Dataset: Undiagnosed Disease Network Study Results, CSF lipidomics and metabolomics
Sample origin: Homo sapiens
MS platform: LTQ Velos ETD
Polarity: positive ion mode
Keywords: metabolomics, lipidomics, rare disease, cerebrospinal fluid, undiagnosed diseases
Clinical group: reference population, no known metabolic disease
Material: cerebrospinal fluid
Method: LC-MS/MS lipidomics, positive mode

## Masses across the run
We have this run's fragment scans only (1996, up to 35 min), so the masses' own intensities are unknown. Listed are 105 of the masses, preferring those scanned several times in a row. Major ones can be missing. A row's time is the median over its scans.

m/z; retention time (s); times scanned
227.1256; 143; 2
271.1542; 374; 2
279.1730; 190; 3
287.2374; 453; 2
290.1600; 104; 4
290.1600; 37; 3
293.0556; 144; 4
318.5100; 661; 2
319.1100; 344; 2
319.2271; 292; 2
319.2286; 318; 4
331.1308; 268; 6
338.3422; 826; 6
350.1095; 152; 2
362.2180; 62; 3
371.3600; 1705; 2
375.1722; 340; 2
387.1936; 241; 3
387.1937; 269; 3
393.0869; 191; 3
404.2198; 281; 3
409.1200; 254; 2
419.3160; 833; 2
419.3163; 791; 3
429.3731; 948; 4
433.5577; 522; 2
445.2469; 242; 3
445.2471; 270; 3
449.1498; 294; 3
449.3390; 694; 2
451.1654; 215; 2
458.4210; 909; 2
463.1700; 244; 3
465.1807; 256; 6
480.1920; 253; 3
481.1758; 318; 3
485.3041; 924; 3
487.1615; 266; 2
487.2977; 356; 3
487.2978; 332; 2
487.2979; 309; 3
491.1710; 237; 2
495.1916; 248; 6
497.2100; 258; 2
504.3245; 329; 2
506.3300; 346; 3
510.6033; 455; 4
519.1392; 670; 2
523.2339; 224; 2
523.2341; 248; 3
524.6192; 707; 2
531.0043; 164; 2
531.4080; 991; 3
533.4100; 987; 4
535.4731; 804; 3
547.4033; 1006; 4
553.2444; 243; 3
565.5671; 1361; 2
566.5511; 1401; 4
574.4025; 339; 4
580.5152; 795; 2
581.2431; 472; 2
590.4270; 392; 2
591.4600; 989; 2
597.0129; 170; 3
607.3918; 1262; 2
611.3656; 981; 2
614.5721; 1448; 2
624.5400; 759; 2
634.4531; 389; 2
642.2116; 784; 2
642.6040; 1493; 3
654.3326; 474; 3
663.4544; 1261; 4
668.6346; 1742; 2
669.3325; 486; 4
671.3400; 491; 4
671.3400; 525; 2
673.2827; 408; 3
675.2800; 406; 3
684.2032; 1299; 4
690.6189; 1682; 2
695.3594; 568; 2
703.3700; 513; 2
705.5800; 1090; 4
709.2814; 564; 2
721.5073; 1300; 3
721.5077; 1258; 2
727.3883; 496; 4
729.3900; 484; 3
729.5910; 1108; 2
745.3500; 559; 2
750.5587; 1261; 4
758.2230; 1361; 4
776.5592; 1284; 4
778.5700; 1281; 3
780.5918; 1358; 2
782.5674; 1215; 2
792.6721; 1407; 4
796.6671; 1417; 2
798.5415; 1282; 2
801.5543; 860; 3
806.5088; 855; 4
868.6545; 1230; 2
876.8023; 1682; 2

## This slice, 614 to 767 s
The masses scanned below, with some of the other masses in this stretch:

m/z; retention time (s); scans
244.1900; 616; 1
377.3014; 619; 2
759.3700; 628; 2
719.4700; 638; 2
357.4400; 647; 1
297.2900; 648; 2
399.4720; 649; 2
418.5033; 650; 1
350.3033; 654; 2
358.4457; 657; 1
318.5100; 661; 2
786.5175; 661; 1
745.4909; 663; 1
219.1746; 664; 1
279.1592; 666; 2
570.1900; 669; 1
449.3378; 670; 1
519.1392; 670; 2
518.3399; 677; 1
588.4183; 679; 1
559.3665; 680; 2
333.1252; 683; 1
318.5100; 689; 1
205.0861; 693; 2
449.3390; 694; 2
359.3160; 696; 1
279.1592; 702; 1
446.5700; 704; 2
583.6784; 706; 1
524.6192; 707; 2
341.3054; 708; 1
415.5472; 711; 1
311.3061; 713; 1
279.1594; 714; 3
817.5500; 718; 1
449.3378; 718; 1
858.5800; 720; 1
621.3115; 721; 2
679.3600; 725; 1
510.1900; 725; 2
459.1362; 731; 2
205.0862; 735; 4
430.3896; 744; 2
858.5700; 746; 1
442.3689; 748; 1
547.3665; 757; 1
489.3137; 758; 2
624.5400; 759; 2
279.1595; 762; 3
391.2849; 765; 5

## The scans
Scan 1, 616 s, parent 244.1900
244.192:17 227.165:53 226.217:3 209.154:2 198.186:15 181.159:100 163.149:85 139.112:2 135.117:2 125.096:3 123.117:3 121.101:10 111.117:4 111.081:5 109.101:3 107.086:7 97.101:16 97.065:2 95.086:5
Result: The ion is C13H26NO3+. Estimated probability 1.00.
Peak formulas, by exact mass: 95.086 = C7H11+; 97.101 = C7H13+; 107.086 = C8H11+; 111.081 = C7H11O+; 111.117 = C8H15+; 121.101 = C9H13+; 163.149 = C12H19+; 181.159 = C12H21O+; 198.186 = C12H24NO+; 227.165 = C13H23O3+; 244.192 = C13H26NO3+ (precursor)

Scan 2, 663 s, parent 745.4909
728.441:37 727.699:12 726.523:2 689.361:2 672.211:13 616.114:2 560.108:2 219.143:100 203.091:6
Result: Tentative composition C44H65N4O6+. This ion alone may not settle the call.

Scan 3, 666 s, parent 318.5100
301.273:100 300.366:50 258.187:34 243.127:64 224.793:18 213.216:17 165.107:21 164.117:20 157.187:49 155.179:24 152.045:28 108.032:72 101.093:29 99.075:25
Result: No formula scored well. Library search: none.

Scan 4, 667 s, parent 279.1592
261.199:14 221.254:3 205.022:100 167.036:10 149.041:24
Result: The ion is C16H23O4+. This scan alone may not settle the call. Much of the strong signal is not assigned to this ion.

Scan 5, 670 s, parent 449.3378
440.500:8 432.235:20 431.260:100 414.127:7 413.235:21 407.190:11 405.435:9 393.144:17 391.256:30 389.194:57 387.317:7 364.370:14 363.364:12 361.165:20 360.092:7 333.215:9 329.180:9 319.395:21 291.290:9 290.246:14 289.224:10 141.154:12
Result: Tentative composition C26H45N2O4+. This scan alone may not settle the call.

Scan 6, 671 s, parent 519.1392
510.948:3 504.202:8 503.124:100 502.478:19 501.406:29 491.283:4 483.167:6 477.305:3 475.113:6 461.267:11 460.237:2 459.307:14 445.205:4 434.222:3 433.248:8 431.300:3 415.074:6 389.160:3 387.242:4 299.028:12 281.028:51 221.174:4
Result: Likely siloxane background ion. This scan alone may not settle the call. Estimated probability 0.93.

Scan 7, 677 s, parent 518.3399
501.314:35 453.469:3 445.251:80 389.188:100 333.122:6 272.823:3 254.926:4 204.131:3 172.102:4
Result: Tentative composition C30H49NO4P+. This ion alone may not settle the call. Estimated probability 0.68.
Peak formulas, by exact mass: 389.188 = C22H30O4P+; 445.251 = C26H38O4P+; 501.314 = C30H46O4P+

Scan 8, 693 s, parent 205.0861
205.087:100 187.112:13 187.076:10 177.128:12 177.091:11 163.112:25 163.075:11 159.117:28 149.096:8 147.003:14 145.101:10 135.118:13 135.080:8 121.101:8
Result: Tentative composition C12H13O3+. This scan alone may not settle the call.

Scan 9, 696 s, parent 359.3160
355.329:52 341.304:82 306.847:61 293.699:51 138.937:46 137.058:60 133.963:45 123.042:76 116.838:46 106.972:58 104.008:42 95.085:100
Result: A weak lead: MG 18:0, C21H42O4, [M+H]+.

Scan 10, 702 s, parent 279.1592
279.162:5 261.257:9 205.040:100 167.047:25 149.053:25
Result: The ion is C16H23O4+. This scan alone may not settle the call. Much of the strong signal is not assigned to this ion.

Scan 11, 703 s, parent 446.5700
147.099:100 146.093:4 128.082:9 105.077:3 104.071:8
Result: Likely siloxane background ion. This scan alone may not settle the call. Estimated probability 0.93.

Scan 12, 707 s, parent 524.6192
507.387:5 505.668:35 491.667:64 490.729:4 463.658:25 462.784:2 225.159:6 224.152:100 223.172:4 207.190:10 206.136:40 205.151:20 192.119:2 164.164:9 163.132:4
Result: Likely inorganic or metal-containing ion. This scan alone may not settle the call. Estimated probability 0.77.

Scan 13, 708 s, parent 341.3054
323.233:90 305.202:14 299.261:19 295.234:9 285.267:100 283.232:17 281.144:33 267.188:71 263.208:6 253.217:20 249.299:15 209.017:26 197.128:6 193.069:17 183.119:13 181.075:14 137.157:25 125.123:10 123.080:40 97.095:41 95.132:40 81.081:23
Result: Tentative composition C21H41O3+. This scan alone may not settle the call.

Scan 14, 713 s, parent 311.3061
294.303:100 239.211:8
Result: Tentative composition C19H39N2O+. Estimated probability 0.84.

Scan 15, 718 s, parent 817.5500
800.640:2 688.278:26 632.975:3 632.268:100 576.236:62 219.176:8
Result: Tentative composition C48H73N4O7+. This scan alone may not settle the call. Much of the strong signal is not assigned to this ion.

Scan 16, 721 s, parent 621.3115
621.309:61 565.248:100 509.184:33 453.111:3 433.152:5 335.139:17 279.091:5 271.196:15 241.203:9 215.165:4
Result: Ion C33H51O7P2+, likely [M+H]+ of C33H50O7P2; structure open. Estimated probability 0.89. Likely class: Benzene and substituted derivatives. This scan alone may not settle the call.
Ranked candidates for C33H50O7P2 [M+H]+: CC(C)(C)c1ccc(OP2OCC3(CO2)COP(=O)(Oc2ccc(C(C)(C)C)cc2C(C)(C)C)OC3)c(C(C)(C)C)c1: 0.29; CC(C)(C)c1ccc(OP2(=O)OCC3(CO2)COP(=O)(c2ccc(C(C)(C)C)cc2C(C)(C)C)OC3)c(C(C)(C)C)c1 (in silico): 0.03; something else: 0.68
Peak formulas, by exact mass: 215.165 = C12H23O3+; 279.091 = C11H21O4P2+; 335.139 = C11H29O7P2+; 565.248 = C29H43O7P2+; 621.309 = C33H51O7P2+ (precursor)

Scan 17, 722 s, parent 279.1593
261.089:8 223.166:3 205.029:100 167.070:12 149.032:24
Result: The ion is C16H23O4+. This scan alone may not settle the call. Much of the strong signal is not assigned to this ion.

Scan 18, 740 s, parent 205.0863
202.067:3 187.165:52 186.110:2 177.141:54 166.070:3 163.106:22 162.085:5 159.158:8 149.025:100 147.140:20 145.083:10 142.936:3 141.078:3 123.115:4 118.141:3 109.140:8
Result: Tentative composition C12H13O3+. This scan alone may not settle the call. Much of the strong signal is not assigned to this ion.

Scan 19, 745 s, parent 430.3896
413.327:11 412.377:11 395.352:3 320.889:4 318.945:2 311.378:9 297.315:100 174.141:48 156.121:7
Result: The ion is C25H52NO4+. Estimated probability 0.98. Likely class: Fatty Acyls. This scan alone may not settle the call.
Peak formulas, by exact mass: 174.141 = C13H18+•; 297.315 = C20H41O+

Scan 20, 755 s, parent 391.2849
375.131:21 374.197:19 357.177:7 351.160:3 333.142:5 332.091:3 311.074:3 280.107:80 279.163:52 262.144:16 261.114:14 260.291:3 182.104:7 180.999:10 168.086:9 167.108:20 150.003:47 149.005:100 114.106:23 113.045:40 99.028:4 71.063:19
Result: Tentative composition C24H39O4+. This scan alone may not settle the call. Much of the strong signal is not assigned to this ion.

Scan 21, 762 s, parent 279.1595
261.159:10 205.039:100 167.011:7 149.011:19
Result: The ion is C16H23O4+. This scan alone may not settle the call. Much of the strong signal is not assigned to this ion.

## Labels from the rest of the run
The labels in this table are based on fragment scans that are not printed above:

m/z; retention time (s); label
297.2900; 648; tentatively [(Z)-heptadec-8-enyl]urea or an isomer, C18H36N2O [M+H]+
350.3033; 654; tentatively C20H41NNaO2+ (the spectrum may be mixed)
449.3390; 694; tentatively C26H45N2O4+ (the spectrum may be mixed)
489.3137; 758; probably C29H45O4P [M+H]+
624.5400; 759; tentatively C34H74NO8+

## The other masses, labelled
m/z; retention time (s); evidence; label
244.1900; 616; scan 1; C13H26NO3+
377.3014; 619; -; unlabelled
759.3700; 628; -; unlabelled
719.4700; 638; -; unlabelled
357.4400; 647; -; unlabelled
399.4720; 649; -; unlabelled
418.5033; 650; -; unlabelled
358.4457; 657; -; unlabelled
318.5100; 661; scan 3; unlabelled
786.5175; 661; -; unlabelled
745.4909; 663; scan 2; tentatively C44H65N4O6+
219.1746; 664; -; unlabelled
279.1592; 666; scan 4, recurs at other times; probably C16H23O4+ (the spectrum may be mixed) (perhaps background, or a peak's tail)
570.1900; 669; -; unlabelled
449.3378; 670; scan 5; tentatively C26H45N2O4+
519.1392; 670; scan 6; probably a siloxane background ion
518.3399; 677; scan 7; tentatively C30H49NO4P+
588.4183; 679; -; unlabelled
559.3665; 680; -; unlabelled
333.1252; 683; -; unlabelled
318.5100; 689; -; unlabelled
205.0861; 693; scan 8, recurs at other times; tentatively C12H13O3+ (perhaps background, or a peak's tail)
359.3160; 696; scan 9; tentatively MG 18:0, C21H42O4 [M+H]+
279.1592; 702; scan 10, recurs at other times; probably C16H23O4+ (the spectrum may be mixed) (perhaps background, or a peak's tail)
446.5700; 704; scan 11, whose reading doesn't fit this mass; unlabelled
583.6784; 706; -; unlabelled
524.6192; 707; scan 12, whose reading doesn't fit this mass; unlabelled
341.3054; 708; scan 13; tentatively C21H41O3+
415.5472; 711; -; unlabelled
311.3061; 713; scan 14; tentatively C19H39N2O+
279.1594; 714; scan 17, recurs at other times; probably C16H23O4+ (the spectrum may be mixed) (perhaps background, or a peak's tail)
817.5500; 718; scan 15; tentatively C48H73N4O7+ (the spectrum may be mixed)
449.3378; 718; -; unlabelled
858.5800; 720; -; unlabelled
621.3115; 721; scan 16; probably C33H50O7P2 [M+H]+
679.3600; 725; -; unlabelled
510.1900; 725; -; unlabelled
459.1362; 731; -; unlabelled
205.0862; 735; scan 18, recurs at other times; tentatively C12H13O3+ (the spectrum may be mixed) (perhaps background, or a peak's tail)
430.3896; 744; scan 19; probably C25H52NO4+
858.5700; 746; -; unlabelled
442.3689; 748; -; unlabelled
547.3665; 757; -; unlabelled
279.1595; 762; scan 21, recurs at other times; probably C16H23O4+ (the spectrum may be mixed) (perhaps background, or a peak's tail)
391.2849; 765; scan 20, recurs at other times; tentatively C24H39O4+ (the spectrum may be mixed) (perhaps background, or a peak's tail)